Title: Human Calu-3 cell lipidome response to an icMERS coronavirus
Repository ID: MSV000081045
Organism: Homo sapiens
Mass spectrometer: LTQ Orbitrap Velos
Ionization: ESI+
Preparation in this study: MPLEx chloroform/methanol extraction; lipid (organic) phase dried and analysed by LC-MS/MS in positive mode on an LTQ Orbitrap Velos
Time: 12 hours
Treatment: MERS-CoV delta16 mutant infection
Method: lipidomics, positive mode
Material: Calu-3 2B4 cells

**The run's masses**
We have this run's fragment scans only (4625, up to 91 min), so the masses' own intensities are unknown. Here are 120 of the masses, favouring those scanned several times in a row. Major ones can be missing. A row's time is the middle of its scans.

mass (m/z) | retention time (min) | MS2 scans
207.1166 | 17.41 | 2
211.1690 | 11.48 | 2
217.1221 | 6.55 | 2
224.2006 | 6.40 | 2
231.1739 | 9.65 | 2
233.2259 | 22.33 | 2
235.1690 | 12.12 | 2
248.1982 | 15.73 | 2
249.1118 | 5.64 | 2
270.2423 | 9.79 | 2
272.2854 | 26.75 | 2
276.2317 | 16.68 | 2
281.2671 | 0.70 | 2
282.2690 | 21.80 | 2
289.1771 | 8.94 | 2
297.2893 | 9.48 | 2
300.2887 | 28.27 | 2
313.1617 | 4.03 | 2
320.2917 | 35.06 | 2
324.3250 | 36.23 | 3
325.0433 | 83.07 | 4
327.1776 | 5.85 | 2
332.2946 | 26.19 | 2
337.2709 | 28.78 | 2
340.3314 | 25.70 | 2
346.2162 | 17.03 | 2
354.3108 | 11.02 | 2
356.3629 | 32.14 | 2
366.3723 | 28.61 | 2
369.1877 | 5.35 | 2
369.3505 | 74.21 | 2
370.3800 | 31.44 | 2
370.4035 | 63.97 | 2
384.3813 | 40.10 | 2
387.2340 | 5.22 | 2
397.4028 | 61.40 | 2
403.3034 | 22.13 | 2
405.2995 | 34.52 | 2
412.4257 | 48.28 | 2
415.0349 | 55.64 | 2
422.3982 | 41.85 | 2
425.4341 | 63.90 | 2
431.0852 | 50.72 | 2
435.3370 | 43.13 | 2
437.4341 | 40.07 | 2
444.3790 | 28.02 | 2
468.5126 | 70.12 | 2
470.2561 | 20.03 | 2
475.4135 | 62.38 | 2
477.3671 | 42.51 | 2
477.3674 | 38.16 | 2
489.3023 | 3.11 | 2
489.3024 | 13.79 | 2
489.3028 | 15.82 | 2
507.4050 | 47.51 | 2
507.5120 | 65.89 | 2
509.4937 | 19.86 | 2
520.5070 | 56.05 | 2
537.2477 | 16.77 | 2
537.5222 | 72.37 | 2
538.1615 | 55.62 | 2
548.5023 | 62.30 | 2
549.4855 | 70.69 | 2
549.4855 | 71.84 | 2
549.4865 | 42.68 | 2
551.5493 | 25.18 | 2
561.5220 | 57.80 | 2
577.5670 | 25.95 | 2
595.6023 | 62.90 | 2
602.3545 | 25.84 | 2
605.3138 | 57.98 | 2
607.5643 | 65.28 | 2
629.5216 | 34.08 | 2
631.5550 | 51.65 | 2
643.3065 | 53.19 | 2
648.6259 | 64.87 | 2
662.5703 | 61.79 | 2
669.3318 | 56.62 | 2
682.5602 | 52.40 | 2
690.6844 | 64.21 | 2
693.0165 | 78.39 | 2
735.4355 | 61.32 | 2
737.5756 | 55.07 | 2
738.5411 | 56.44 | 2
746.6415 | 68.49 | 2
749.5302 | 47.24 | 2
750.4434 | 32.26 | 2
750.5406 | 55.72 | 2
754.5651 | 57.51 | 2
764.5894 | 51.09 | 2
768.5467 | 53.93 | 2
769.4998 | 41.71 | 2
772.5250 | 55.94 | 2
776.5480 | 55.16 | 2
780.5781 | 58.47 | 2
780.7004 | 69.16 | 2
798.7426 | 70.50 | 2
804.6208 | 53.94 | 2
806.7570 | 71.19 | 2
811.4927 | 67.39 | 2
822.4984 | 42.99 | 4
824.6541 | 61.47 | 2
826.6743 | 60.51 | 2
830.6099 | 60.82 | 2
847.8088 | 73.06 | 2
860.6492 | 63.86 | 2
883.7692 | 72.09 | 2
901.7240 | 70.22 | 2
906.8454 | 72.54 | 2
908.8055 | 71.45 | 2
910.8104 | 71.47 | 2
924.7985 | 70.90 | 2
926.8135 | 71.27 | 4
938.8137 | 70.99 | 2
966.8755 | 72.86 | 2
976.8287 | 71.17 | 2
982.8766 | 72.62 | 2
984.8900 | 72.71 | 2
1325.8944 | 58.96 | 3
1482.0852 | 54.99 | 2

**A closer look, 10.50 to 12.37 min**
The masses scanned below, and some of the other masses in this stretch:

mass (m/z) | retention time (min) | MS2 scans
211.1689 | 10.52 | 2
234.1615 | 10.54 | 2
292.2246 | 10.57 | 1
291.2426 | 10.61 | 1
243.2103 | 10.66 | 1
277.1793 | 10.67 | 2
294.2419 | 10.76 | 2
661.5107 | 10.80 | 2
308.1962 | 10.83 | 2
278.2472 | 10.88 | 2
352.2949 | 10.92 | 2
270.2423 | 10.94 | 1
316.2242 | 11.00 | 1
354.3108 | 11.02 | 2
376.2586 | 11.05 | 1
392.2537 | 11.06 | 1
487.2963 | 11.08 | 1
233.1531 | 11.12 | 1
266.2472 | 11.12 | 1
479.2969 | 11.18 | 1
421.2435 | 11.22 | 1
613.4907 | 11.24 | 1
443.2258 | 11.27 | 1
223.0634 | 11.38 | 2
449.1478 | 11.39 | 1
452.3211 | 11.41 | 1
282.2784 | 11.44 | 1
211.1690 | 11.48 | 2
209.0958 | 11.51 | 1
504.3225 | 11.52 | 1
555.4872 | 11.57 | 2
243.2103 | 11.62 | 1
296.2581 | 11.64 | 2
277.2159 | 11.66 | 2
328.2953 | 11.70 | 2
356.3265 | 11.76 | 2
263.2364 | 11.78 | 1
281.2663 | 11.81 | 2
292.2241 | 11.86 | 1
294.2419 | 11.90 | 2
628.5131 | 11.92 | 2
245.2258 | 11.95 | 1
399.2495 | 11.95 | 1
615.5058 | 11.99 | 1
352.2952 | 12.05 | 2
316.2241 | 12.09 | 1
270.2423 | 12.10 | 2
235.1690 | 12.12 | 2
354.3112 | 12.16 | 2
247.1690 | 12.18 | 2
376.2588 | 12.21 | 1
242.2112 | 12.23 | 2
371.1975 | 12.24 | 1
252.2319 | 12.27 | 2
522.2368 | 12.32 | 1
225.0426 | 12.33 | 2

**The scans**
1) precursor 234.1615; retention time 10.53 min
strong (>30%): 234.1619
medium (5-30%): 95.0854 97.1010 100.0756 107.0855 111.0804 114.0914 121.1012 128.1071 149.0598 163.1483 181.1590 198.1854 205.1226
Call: Ion formula probably C12H25ClNO+.
Peak assignments:
m/z 95.0854 C7H11+
m/z 97.1010 C7H13+ (C5H12ClNO lost)
m/z 100.0756 C5H10NO+ (C7H15Cl lost)
m/z 107.0855 C8H11+
m/z 111.0804 C7H11O+
m/z 114.0914 C6H12NO+ (C6H13Cl lost)
m/z 121.1012 C9H13+
m/z 128.1071 C7H14NO+ (C5H11Cl lost)
m/z 198.1854 C12H24NO+ (HCl lost)
m/z 234.1619 C12H25ClNO+ (precursor)

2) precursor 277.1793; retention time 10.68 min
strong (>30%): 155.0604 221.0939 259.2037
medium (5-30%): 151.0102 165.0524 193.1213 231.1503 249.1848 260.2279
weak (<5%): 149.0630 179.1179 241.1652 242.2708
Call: The ion is C17H25O3+. A better scan would help confirm this. Some main peaks are unassigned, so the spectrum may be mixed.

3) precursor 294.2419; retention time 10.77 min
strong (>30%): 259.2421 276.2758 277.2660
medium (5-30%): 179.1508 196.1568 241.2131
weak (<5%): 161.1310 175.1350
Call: The ion is C18H32NO2+. A better scan would help confirm this. Some main peaks are unassigned, so the spectrum may be mixed.

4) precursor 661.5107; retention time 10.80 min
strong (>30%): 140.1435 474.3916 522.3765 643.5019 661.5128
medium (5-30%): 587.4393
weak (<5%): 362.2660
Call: Neutral losses: H2O to 643.5019. Small ions: 140.1435 C9H18N+. Ranked ion formulas (unconfirmed): C37H70N2NaO6+ 0.15.

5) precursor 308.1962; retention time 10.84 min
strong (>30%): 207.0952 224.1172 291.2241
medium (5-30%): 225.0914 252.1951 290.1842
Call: Ion formula probably C16H26N3O3+. A better scan would help confirm this. Some main peaks are unassigned, so the spectrum may be mixed.

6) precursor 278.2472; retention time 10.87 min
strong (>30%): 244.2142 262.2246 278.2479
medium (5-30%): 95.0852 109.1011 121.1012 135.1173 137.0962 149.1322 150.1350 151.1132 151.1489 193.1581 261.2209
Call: Ion formula probably C18H32NO+.

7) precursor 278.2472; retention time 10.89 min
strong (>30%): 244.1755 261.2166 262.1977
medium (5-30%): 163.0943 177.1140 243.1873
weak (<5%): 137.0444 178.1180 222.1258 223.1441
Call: The ion is C18H32NO+. A better scan would help confirm this. Some main peaks are unassigned, so the spectrum may be mixed.

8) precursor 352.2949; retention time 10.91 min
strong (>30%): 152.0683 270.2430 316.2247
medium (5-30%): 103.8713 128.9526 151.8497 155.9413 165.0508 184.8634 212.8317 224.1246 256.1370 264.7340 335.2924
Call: Ion formula probably C20H38N3O2+. A better scan would help confirm this.

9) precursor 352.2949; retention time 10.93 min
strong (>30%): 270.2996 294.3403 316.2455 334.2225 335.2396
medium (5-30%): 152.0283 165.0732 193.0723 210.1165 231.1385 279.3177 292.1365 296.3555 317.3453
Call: Ion formula probably C20H38N3O2+. A better scan would help confirm this. Some main peaks are unassigned, so the spectrum may be mixed.

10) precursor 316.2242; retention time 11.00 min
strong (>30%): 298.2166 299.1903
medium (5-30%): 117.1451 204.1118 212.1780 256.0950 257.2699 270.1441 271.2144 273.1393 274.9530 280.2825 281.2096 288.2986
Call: Ion formula probably C18H31NNaO2+. This ion alone may not settle the call.

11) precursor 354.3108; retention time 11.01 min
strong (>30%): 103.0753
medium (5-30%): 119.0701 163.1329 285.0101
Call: Likely siloxane background ion. A better scan would help confirm this.

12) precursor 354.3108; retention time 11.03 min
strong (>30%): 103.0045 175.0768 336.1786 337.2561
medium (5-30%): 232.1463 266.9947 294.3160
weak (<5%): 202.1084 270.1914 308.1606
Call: Likely siloxane background ion. A better scan would help confirm this.

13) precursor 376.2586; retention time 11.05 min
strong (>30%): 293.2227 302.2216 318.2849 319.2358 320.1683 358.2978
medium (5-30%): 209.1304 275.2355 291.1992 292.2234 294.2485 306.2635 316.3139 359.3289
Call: Ion formula probably C21H34N3O3+. A better scan would help confirm this.

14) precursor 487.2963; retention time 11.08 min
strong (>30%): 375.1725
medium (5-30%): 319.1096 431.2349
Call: Tentatively CC(C)(C)c1cc2c(c(C(C)(C)C)c1)OP(=O)(O)Oc1c(cc(C(C)(C)C)cc1C(C)(C)C)C2 (C29H43O4P, [M+H]+). Class: Organic phosphoric acids and derivatives.
Candidates for C29H43O4P [M+H]+, with the chance of each:
CC(C)(C)c1cc2c(c(C(C)(C)C)c1)OP(=O)(O)Oc1c(cc(C(C)(C)C)cc1C(C)(C)C)C2, p=54%
CC(C)(C)c1ccc2c(C(C)(C)C)c1Cc1c(C(C)(C)C)ccc(c1C(C)(C)C)OP(=O)(O)O2, p=4%
COP1(=O)Oc2c(cc(C(C)(C)C)cc2C(C)(C)C)-c2cc(C(C)(C)C)cc(C(C)(C)C)c2O1, p=4%
CC(C)(C)c1cc2c(c(C(C)(C)C)c1)Cc1c(cc(C(C)(C)C)cc1C(C)(C)C)OP(=O)(O)O2, p=4%
other, p=34%
Peak assignments:
m/z 319.1096 C17H20O4P+ (C12H24 lost)
m/z 375.1725 C21H28O4P+ (C8H16 lost)
m/z 431.2349 C25H36O4P+ (C4H8 lost)

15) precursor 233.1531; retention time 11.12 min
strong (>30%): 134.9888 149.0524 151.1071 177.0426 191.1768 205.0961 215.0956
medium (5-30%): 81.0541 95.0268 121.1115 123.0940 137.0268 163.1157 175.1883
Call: The ion is C15H21O2+. A better scan would help confirm this. Some main peaks are unassigned, so the spectrum may be mixed.

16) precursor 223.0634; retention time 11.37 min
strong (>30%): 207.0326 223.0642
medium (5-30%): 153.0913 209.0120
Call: Likely siloxane background ion.

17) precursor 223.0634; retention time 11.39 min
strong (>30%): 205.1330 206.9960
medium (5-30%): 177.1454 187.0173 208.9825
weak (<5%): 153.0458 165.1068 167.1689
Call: Likely siloxane background ion. A better scan would help confirm this.

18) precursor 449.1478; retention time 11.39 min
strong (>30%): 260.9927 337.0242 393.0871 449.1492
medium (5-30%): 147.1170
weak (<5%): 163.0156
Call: Neutral losses: C4H8 to 393.0871. Small ions: 147.1170 C11H15+. Ranked ion formulas (unconfirmed): C19H31O8P2+ 0.44; C24H27NaO5P+ 0.17.

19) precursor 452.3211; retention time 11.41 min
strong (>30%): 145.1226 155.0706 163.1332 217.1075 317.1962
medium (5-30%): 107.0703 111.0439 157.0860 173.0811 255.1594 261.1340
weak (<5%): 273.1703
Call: Likely Bis[2-(2-butoxyethoxy)ethyl] hexandioate, CCCCOCCOCCOC(=O)CCCCC(=O)OCCOCCOCCCC (C22H42O8, [M+NH4]+).
Candidates for C22H42O8 [M+NH4]+, with the chance of each:
Bis[2-(2-butoxyethoxy)ethyl] hexandioate, CCCCOCCOCCOC(=O)CCCCC(=O)OCCOCCOCCCC, p=72%
bis[2-[2-(2-methylpropoxy)ethoxy]ethyl] hexanedioate, CC(C)COCCOCCOC(=O)CCCCC(=O)OCCOCCOCC(C)C, p=7%
bis[2-(2-butoxyethoxy)ethyl] 3-methylpentanedioate, CCCCOCCOCCOC(=O)CC(C)CC(=O)OCCOCCOCCCC, p=3%
other, p=18%
Peak assignments:
m/z 107.0703 C4H11O3+
m/z 111.0439 C6H7O2+
m/z 145.1226 C8H17O2+ (*CCOCCOCCCC)
m/z 155.0706 C8H11O3+
m/z 157.0860 C8H13O3+
m/z 163.1332 C8H19O3+ (*OCCOCCOCCCC)
m/z 173.0811 C8H13O4+
m/z 217.1075 C10H17O5+

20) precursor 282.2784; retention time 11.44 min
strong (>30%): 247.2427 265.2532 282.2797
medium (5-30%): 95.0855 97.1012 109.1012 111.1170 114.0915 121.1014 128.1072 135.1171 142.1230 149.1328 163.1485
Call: A weak lead: FA 18:1 amide, C18H35NO, [M+H]+.
Peak assignments:
m/z 95.0855 C7H11+ (C11H25NO lost)
m/z 97.1012 C7H13+ (C11H23NO lost)
m/z 109.1012 C8H13+ (C10H23NO lost)
m/z 111.1170 C8H15+ (C10H21NO lost)
m/z 114.0915 C6H12NO+ (C12H24 lost)
m/z 121.1014 C9H13+
m/z 128.1072 C7H14NO+ (C11H22 lost)
m/z 135.1171 C10H15+
m/z 142.1230 C8H16NO+ (C10H20 lost)
m/z 149.1328 C11H17+
m/z 247.2427 C18H31+ (H2O + NH3 lost)
m/z 265.2532 C18H33O+ (NH3 lost)
m/z 282.2797 C18H36NO+ (precursor)

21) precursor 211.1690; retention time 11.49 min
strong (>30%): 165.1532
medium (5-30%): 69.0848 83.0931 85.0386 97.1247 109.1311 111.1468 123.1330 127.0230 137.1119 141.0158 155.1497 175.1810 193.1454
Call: The ion is C13H23O2+. A better scan would help confirm this. Some main peaks are unassigned, so the spectrum may be mixed.

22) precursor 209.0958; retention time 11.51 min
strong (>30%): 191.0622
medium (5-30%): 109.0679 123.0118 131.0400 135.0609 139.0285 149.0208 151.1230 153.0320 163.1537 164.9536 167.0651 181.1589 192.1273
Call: Ion formula probably C15H13O+. A better scan would help confirm this. Some main peaks are unassigned, so the spectrum may be mixed.

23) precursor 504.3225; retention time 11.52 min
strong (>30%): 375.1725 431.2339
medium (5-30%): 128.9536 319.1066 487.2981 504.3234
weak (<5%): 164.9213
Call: Ion formula probably C29H47NO4P+.
Candidates for C29H43O4P [M+NH4]+, with the chance of each:
CC(C)(C)c1cc2c(c(C(C)(C)C)c1)OP(=O)(O)Oc1c(cc(C(C)(C)C)cc1C(C)(C)C)C2, p=47%
other, p=53%
Peak assignments:
m/z 375.1725 C21H28O4P+ (C8H19N lost)
m/z 431.2339 C25H36O4P+ (C4H11N lost)
m/z 487.2981 C29H44O4P+ (NH3 lost)
m/z 504.3234 C29H47NO4P+ (precursor)

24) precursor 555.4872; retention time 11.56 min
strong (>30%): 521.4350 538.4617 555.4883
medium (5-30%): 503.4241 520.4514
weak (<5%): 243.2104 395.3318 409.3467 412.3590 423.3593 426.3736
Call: Ion formula probably C36H63N2O2+. A better scan would help confirm this.

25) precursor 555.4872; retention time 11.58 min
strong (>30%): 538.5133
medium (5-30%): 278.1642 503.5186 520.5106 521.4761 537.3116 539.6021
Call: Ion formula probably C36H63N2O2+. A better scan would help confirm this. Some main peaks are unassigned, so the spectrum may be mixed.

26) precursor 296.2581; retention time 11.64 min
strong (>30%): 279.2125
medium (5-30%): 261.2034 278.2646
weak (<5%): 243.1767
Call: The ion is C18H34NO2+. A better scan would help confirm this. Some main peaks are unassigned, so the spectrum may be mixed.

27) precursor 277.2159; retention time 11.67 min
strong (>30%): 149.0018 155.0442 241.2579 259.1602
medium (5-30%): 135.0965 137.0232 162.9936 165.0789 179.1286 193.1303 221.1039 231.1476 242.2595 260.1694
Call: The ion is C18H29O2+. A better scan would help confirm this. Some main peaks are unassigned, so the spectrum may be mixed.

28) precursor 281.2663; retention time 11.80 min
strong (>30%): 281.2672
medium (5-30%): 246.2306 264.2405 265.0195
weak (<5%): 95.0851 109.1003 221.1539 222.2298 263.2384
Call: Ion formula probably C18H34NO+. The selected precursor is its M+1 isotope peak.

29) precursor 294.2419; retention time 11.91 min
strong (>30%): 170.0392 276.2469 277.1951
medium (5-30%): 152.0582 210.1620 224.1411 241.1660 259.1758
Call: Ion formula probably C18H32NO2+. Some main peaks are unassigned, so the spectrum may be mixed.

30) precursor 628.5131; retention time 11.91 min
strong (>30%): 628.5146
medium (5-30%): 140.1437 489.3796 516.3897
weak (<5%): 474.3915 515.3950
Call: Ranked ion formulas (unconfirmed): C36H70NO7+ 0.86. If C36H70NO7+: peaks explained: 516.3897 C28H54NO7+, 515.3950 C29H55O7+, 489.3796 C27H53O7+, 140.1437 C9H18N+.

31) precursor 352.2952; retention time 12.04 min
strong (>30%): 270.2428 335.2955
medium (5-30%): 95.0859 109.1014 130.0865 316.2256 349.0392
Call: Ion formula probably C20H38N3O2+. A better scan would help confirm this.
Peak assignments:
m/z 95.0859 C7H11+
m/z 109.1014 C8H13+
m/z 130.0865 C6H12NO2+
m/z 270.2428 C16H32NO2+ (C4H6N2 lost)

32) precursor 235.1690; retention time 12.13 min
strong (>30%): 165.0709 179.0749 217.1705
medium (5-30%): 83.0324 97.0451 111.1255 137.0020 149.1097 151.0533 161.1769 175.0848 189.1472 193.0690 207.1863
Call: The ion is C15H23O2+. A better scan would help confirm this. Some main peaks are unassigned, so the spectrum may be mixed.

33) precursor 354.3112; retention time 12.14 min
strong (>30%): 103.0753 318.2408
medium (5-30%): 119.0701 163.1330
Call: Likely siloxane background ion. A better scan would help confirm this.

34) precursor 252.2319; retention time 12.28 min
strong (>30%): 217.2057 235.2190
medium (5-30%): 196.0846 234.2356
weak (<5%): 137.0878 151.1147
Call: The ion is C16H30NO+. A better scan would help confirm this. Some main peaks are unassigned, so the spectrum may be mixed.

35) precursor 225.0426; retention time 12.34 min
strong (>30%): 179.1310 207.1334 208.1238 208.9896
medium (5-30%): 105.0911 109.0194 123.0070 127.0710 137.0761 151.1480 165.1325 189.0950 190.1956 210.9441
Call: Small ions: 105.0911 C5H13O2+.

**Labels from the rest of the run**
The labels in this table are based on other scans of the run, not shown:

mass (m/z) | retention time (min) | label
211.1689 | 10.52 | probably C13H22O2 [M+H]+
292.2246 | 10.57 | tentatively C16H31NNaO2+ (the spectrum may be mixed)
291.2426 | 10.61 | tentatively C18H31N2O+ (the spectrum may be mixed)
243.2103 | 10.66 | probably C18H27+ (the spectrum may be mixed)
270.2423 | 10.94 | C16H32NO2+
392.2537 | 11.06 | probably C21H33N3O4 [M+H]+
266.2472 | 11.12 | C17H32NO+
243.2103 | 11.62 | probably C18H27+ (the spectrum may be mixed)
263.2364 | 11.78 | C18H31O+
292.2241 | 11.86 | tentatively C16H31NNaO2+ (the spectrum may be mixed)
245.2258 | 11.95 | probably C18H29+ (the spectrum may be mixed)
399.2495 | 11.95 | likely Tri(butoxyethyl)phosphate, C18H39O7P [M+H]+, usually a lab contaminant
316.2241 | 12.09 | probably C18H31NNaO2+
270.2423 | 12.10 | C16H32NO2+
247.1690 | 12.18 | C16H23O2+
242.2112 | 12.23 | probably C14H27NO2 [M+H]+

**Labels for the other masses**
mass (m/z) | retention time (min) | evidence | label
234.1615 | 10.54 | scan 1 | tentatively C12H25ClNO+
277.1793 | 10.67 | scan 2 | probably C17H25O3+ (the spectrum may be mixed)
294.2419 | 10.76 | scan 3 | probably C18H32NO2+ (the spectrum may be mixed)
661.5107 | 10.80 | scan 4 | no label
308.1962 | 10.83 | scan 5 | tentatively C16H26N3O3+ (the spectrum may be mixed)
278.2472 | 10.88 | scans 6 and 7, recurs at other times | tentatively C18H32NO+ (perhaps background, or a peak's tail)
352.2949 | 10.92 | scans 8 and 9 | tentatively C20H38N3O2+
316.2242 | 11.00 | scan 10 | tentatively C18H31NNaO2+
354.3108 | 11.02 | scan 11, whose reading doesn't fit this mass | no label
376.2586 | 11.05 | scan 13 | tentatively C21H34N3O3+
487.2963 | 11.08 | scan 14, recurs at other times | tentatively CC(C)(C)c1cc2c(c(C(C)(C)C)c1)OP(=O)(O)Oc1c(cc(C(C)(C)C)cc1C(C)(C)C)C2, C29H43O4P [M+H]+, usually a lab contaminant (perhaps background, or a peak's tail)
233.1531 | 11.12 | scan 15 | probably C15H21O2+ (the spectrum may be mixed)
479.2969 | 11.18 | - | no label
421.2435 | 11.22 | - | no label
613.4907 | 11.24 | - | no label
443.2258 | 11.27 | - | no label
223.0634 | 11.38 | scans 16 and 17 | probably a siloxane background ion
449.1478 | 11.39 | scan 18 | no label
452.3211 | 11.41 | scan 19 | likely Bis[2-(2-butoxyethoxy)ethyl] hexandioate, C22H42O8 [M+NH4]+, usually a lab contaminant
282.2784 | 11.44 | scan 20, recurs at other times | tentatively FA 18:1 amide, C18H35NO [M+H]+, usually a lab contaminant (perhaps background, or a peak's tail)
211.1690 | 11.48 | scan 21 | probably C13H23O2+ (the spectrum may be mixed)
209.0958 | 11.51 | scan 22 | tentatively C15H13O+ (the spectrum may be mixed)
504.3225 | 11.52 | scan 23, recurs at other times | tentatively C29H47NO4P+ (perhaps background, or a peak's tail)
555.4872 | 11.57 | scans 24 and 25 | tentatively C36H63N2O2+
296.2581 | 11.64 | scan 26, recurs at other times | probably C18H34NO2+ (the spectrum may be mixed) (perhaps background, or a peak's tail)
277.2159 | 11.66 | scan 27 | probably C18H29O2+ (the spectrum may be mixed)
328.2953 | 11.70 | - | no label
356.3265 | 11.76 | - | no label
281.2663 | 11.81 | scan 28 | perhaps an isotope peak of C18H34NO+
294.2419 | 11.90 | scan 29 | tentatively C18H32NO2+ (the spectrum may be mixed)
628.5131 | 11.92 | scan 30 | no label
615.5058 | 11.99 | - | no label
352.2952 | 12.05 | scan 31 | tentatively C20H38N3O2+
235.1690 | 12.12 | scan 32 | probably C15H23O2+ (the spectrum may be mixed)
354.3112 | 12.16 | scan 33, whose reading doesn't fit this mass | no label
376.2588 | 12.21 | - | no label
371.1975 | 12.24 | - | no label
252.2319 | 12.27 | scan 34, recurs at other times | probably C16H30NO+ (the spectrum may be mixed) (perhaps background, or a peak's tail)
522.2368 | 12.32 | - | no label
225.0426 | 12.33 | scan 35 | no label